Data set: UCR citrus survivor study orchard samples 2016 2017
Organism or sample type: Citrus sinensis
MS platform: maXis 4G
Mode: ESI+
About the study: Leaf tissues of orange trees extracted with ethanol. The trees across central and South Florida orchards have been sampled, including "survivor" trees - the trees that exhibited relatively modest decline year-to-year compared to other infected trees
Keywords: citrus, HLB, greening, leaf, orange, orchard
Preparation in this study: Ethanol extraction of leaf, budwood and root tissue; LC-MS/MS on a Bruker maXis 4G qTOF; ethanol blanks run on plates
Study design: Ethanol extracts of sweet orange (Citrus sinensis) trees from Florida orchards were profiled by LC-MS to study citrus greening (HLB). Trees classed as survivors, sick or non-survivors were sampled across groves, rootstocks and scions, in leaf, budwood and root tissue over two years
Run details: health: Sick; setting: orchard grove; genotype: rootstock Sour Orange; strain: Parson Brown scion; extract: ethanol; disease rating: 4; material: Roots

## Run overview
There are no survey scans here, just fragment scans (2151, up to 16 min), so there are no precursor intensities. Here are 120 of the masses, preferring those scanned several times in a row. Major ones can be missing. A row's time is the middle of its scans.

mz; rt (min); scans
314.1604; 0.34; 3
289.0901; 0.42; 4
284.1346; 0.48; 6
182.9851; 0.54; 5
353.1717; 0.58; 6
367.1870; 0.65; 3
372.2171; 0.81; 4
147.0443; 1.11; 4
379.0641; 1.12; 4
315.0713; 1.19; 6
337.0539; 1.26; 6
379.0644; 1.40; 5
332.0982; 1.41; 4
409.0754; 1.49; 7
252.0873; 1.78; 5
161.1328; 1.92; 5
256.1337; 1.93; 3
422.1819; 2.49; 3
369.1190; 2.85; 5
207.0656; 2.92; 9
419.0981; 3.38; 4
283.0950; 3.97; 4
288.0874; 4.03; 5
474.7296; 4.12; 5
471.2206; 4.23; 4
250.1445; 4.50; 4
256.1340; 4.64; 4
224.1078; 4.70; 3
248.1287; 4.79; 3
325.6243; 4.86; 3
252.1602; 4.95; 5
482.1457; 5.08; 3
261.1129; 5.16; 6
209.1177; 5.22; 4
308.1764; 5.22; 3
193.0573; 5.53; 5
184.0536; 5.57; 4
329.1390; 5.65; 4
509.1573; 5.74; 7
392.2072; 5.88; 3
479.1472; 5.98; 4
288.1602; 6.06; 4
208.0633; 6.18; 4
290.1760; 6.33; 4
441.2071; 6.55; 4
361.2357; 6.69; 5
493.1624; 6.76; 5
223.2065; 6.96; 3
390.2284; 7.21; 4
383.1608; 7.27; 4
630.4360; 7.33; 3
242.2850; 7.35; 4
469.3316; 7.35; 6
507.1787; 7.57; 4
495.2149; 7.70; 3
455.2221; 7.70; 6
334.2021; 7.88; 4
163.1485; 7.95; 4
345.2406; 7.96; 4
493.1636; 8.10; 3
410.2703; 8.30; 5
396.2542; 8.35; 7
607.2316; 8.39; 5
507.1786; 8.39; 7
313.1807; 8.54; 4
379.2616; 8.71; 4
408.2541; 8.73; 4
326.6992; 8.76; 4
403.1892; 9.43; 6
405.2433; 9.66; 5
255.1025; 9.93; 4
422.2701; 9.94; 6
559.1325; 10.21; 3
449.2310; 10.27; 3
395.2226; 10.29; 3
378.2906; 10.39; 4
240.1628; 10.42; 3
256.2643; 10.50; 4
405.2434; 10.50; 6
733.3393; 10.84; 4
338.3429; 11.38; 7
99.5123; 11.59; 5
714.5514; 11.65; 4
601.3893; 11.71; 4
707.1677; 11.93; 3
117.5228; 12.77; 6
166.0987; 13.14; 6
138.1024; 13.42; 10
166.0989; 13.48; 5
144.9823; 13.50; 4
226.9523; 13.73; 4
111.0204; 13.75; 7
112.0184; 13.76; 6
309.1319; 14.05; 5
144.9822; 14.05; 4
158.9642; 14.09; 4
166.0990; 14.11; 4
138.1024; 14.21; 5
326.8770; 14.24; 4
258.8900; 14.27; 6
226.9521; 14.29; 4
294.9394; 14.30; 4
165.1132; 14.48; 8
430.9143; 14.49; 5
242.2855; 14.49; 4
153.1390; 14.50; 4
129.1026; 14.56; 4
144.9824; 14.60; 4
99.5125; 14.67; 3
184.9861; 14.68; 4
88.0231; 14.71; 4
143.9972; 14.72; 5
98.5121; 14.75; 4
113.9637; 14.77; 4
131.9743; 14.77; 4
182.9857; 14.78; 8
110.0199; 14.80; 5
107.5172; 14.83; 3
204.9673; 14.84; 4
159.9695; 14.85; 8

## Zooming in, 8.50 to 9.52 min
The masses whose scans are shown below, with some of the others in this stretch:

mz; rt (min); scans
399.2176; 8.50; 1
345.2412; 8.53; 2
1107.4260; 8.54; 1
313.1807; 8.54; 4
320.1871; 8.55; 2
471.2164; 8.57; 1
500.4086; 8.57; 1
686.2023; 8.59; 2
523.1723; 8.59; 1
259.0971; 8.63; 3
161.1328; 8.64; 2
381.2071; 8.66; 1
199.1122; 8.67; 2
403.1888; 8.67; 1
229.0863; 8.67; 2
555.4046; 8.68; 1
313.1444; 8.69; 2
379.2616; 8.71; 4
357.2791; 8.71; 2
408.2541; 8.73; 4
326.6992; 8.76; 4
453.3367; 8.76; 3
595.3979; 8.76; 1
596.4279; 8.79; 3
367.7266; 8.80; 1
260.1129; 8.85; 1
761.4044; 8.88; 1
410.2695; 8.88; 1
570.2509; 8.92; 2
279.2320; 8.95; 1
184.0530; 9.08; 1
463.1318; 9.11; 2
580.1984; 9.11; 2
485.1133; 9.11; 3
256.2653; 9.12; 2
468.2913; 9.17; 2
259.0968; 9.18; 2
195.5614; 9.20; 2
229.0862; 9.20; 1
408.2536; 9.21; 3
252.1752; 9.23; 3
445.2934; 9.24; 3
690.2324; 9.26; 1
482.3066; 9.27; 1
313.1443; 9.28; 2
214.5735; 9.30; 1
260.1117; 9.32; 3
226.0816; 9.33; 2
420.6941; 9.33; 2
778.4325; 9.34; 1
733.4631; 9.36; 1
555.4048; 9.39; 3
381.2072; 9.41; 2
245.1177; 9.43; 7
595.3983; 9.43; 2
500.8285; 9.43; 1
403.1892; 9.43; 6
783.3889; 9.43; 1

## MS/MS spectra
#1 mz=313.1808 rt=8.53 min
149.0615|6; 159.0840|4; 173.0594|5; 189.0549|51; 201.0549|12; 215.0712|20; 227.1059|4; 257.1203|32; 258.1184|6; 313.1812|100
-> Fragments: 227.1059 C15H15O2+, 215.0712 C13H11O3+, 201.0549 C12H9O3+, 189.0549 C11H9O3+, 173.0594 C11H9O2+. Ion C20H25O3+, likely [M+H]+ of C20H24O3; structure open.

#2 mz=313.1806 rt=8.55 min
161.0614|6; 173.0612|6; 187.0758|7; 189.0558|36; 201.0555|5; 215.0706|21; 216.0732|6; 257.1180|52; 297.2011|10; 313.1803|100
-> Assigned ions: 257.1180 C16H17O3+, 189.0558 C11H9O3+. Ion C20H25O3+, likely [M+H]+ of C20H24O3; structure open.

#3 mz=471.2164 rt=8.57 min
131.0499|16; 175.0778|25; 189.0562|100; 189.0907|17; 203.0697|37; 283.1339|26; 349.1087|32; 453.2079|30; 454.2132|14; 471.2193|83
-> Formula candidates: C22H35N2O7S+ 0.27. Neutral losses: H2O to 453.2079.

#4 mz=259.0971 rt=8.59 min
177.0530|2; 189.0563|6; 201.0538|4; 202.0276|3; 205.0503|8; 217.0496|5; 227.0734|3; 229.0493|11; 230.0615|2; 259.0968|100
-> Fragments: 229.0493 C13H9O4+, 217.0496 C12H9O4+, 205.0503 C11H9O4+, 201.0538 C12H9O3+, 189.0563 C11H9O3+. The ion is C15H15O4+.

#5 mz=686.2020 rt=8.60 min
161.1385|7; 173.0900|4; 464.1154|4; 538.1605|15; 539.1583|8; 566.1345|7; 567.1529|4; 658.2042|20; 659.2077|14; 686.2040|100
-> Neutral losses: CO to 658.2042. Low-mass fragments fit 161.1385 C6H17N4O+.

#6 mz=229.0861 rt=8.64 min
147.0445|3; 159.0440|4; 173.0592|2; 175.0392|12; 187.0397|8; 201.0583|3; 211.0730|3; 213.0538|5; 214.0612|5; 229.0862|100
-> Peaks explained: 213.0538 C13H9O3+, 187.0397 C11H7O3+, 175.0392 C10H7O3+, 159.0440 C10H7O2+. The ion is C14H13O3+.

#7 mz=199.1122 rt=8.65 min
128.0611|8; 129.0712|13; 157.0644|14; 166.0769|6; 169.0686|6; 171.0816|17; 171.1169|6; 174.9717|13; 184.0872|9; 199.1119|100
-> Assigned ions: 171.1169 C13H15+, 171.0816 C12H11O+, 157.0644 C11H9O+, 129.0712 C10H9+. The ion is C14H15O+.
Ranked candidates for C14H14O [M+H]+: C=C1CCC2(C)c3ccccc3C(=O)C12, p=0.08; 1-methyl-1,2,9,9a-tetrahydrofluoren-3-one, CC1CC(=O)C=C2c3ccccc3CC21, p=0.06; 3,3-dimethyl-4H-dibenzofuran, CC1(C)C=Cc2c(oc3ccccc23)C1, p=0.05; something else, p=0.81

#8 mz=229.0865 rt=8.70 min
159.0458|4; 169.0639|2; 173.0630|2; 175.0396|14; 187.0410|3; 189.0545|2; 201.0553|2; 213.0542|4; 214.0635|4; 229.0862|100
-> Fragments: 213.0542 C13H9O3+, 201.0553 C12H9O3+, 175.0396 C10H7O3+. Ion C14H13O3+, likely [M+H]+ of C14H12O3; structure open.
Ranked candidates for C14H12O3 [M+H]+: Seselin, CC1(C)C=Cc2c(ccc3ccc(=O)oc23)O1, p=0.19; Xanthyletin, CC1(C)C=Cc2cc3ccc(=O)oc3cc2O1, p=0.11; something else, p=0.70

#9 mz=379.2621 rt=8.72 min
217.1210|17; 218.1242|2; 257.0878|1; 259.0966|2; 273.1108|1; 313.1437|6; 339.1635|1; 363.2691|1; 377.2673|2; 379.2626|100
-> The ion is C24H36NaO2+. Another ion of the same compound would help confirm this.

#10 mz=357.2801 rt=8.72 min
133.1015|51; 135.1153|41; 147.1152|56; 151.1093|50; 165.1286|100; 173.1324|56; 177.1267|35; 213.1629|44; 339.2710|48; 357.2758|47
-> Assigned ions: 339.2710 C24H35O+, 213.1629 C16H21+, 177.1267 C12H17O+, 173.1324 C13H17+, 165.1286 C11H17O+, 133.1015 C10H13+. The ion is C24H37O2+.

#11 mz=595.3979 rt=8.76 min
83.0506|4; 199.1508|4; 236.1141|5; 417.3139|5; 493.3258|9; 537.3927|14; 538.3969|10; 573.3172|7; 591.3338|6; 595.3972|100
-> Low-mass fragments fit 83.0506 C5H7O+.

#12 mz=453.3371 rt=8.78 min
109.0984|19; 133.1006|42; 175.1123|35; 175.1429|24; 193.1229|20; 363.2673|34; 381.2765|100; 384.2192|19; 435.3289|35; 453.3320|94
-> Peaks explained: 381.2765 C26H37O2+, 133.1006 C10H13+. The ion is C30H45O3+.

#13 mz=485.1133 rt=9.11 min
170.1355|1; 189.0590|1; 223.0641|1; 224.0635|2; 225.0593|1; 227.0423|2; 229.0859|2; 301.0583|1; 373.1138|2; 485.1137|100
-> The ion is C23H21F3N2NaO3S+. Another ion of the same compound would help confirm this.

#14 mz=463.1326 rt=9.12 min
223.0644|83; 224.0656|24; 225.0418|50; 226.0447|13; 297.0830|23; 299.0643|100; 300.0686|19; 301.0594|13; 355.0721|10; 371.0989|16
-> Reads as siloxane background ion.

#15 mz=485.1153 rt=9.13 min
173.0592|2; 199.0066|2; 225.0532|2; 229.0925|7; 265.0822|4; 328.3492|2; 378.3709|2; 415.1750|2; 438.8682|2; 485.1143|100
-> Tentative composition C23H21F3N2NaO3S+. Another ion of the same compound would help confirm this.

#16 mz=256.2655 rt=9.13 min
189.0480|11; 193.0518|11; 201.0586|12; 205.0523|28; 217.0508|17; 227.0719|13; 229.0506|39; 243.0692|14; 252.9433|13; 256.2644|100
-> Tentative composition C16H34NO+. A better scan would help confirm this. Much of the strong signal is not assigned to this ion.

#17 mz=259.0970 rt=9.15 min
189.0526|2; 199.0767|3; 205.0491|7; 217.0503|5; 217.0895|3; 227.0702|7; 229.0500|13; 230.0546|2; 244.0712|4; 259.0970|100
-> Assigned ions: 229.0500 C13H9O4+, 227.0702 C14H11O3+, 217.0503 C12H9O4+, 205.0491 C11H9O4+. The ion is C15H15O4+.

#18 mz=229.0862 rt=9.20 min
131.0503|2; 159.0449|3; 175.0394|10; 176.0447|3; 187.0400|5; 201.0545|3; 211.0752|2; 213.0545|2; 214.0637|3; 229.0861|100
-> Assigned ions: 213.0545 C13H9O3+, 211.0752 C14H11O2+, 201.0545 C12H9O3+, 187.0400 C11H7O3+, 175.0394 C10H7O3+, 159.0449 C10H7O2+. The ion is C14H13O3+.

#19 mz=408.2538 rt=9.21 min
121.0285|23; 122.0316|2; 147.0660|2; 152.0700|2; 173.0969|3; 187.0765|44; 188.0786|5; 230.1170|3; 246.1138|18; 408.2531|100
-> Tentative composition C26H34NO3+. A better scan would help confirm this.

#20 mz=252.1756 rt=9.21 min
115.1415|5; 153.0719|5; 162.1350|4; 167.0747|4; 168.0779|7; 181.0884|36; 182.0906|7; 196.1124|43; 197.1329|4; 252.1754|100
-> Fragment formulas: 197.1329 C15H17+, 196.1124 C14H14N+. Tentative composition C18H22N+.

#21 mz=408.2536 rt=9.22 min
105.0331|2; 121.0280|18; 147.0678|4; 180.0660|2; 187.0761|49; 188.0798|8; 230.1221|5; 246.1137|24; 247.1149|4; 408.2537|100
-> Tentative composition C26H34NO3+. A better scan would help confirm this.

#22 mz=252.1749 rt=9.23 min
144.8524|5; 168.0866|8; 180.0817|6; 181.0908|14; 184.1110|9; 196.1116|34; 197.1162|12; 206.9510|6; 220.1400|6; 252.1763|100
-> Assigned product ions: 196.1116 C14H14N+, 184.1110 C13H14N+, 180.0817 C13H10N+. Tentative composition C18H22N+.

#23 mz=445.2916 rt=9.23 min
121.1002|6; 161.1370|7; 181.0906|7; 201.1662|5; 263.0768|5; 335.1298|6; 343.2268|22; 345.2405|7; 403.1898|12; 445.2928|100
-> Tentative composition C25H42NaO5+. A better scan would help confirm this.

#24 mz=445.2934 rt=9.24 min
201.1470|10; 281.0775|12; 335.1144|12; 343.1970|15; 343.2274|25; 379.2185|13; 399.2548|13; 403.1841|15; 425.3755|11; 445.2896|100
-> Tentative composition C25H42NaO5+. A better scan would help confirm this.

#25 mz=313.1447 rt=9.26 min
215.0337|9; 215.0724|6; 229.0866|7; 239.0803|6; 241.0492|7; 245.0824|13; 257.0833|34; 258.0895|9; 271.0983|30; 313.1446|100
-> Fragment formulas: 271.0983 C16H15O4+, 245.0824 C14H13O4+, 241.0492 C14H9O4+, 229.0866 C14H13O3+, 215.0337 C12H7O4+. Ion C19H21O4+, likely [M+H]+ of C19H20O4; structure open.

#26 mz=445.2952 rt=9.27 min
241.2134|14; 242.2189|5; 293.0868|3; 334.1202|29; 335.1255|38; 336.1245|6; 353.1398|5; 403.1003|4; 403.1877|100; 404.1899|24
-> Tentative composition C25H42NaO5+. A better scan would help confirm this. Much of the strong signal is not assigned to this ion.

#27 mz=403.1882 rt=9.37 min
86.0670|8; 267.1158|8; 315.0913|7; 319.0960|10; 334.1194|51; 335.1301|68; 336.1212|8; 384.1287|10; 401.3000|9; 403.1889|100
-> The ion is C24H28NaO4+. A better scan would help confirm this.

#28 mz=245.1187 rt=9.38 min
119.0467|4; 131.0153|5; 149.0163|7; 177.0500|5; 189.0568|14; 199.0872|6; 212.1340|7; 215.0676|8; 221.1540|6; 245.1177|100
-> The ion is C15H17O3+. A better scan would help confirm this.

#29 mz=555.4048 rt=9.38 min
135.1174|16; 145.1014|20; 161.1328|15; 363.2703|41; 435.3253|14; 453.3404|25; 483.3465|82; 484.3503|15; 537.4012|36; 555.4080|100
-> Assigned ions: 483.3465 C31H47O4+, 363.2703 C26H35O+. The ion is C35H55O5+.

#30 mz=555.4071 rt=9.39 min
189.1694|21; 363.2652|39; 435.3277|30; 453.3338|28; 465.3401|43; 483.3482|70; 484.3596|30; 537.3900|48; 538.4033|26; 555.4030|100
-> Tentative composition C35H55O5+. A better scan would help confirm this.

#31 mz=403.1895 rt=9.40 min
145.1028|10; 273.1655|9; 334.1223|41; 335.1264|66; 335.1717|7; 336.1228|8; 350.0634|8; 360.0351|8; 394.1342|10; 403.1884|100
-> The ion is C24H28NaO4+. A better scan would help confirm this.

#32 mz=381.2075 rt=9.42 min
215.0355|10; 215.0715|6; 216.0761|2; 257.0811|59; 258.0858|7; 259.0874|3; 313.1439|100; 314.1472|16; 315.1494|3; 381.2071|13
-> Fragment formulas: 313.1439 C19H21O4+, 257.0811 C15H13O4+, 215.0715 C13H11O3+, 215.0355 C12H7O4+. Ion C24H29O4+, likely [M+H]+ of C24H28O4; structure open.
Ranked candidates for C24H28O4 [M+H]+: Ponfolin, C=CC(C)(C)Oc1c2c(c(C(C)(C)C=C)c3oc(=O)ccc13)OC(C)(C)C=C2, p=0.48; Clausarin, C=CC(C)(C)c1cc2c(O)c3c(c(C(C)(C)C=C)c2oc1=O)OC(C)(C)C=C3, p=0.06; something else, p=0.46

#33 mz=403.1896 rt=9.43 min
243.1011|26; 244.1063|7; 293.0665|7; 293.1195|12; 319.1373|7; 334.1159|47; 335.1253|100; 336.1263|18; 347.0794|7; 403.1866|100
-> Elutes with scan 32, and together they fit one molecule, C24H28O4, as [M+H]+ there and [M+Na]+ here. That would make the ion C24H28NaO4+.
Ranked candidates for C24H28O4 [M+Na]+: Ponfolin, C=CC(C)(C)Oc1c2c(c(C(C)(C)C=C)c3oc(=O)ccc13)OC(C)(C)C=C2, p=0.23; Clausarin, C=CC(C)(C)c1cc2c(O)c3c(c(C(C)(C)C=C)c2oc1=O)OC(C)(C)C=C3, p=0.03; something else, p=0.74

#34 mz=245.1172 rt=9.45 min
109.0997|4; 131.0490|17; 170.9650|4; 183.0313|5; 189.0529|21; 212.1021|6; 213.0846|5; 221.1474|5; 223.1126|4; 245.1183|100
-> The ion is C15H17O3+.

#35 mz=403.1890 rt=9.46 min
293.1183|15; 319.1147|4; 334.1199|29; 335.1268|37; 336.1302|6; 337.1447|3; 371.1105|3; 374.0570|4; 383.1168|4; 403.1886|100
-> Appears at about the same time as scan 32, and the two masses fit one molecule, C24H28O4, as [M+H]+ there and [M+Na]+ here. So this ion is probably C24H28NaO4+.

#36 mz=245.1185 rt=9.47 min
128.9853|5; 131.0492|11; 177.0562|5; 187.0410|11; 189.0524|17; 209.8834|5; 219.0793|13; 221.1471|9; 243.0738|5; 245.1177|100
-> Fragment formulas: 177.0562 C10H9O3+, 131.0492 C9H7O+. Tentative composition C15H17O3+.

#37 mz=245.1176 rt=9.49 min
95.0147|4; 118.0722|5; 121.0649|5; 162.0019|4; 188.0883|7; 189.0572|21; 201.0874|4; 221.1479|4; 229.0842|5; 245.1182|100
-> Assigned ions: 229.0842 C14H13O3+, 121.0649 C8H9O+. Tentative composition C15H17O3+.

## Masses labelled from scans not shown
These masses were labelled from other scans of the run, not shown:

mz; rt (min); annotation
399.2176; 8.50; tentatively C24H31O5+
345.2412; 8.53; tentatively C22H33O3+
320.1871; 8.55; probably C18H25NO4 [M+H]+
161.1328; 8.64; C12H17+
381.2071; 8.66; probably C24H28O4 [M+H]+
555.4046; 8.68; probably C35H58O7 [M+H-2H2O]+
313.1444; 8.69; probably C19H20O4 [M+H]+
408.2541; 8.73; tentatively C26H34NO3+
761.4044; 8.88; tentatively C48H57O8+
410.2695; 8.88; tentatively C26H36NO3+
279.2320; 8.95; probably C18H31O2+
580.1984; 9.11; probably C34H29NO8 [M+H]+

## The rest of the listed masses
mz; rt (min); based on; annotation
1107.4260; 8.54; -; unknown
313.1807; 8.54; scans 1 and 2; probably C20H24O3 [M+H]+
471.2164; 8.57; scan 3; unknown
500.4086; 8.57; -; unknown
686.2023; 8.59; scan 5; unknown
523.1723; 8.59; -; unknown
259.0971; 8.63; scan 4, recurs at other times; C15H15O4+ (perhaps background, or a peak's tail)
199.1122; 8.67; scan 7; C14H15O+
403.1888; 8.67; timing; probably [M+Na]+ of the molecule that gives 381.2071 (C24H28O4)
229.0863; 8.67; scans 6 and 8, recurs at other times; probably C14H12O3 [M+H]+ (perhaps background, or a peak's tail)
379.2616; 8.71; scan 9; probably C24H36NaO2+
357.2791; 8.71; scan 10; C24H37O2+
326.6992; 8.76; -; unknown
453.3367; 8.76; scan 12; C30H45O3+
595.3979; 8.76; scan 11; unknown
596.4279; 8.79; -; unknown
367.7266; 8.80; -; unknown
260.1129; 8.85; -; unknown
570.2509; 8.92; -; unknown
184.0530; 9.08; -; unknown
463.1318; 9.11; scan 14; probably a siloxane background ion
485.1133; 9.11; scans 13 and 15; probably C23H21F3N2NaO3S+
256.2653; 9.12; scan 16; tentatively C16H34NO+ (the spectrum may be mixed)
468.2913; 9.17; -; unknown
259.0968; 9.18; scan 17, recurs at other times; C15H15O4+ (perhaps background, or a peak's tail)
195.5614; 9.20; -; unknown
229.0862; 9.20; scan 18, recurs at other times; C14H13O3+ (perhaps background, or a peak's tail)
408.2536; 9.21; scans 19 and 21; tentatively C26H34NO3+
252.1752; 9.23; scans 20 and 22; tentatively C18H22N+
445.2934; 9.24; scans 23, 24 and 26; tentatively C25H42NaO5+
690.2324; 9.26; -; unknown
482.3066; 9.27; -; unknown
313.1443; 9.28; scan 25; probably C19H20O4 [M+H]+
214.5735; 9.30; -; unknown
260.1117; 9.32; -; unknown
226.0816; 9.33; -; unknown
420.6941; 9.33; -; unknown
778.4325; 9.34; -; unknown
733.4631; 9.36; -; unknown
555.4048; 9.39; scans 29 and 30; C35H55O5+
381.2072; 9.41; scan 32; probably C24H28O4 [M+H]+
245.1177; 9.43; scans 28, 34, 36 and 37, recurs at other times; probably C15H17O3+ (perhaps background, or a peak's tail)
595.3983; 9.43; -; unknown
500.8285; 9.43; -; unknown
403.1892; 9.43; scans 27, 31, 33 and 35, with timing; probably [M+Na]+ of the molecule that gives 381.2072 (C24H28O4)
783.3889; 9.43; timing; probably [2M+Na]+ of the molecule that gives 381.2072 (C24H28O4)

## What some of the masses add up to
- At 8.66 min, 2 masses probably come from one molecule, C24H28O4: 381.2071 [M+H]+ and 403.1888 [M+Na]+.
- At 9.41 min, 3 masses probably come from one molecule, C24H28O4: 381.2072 [M+H]+, 403.1892 [M+Na]+ and 783.3889 [2M+Na]+.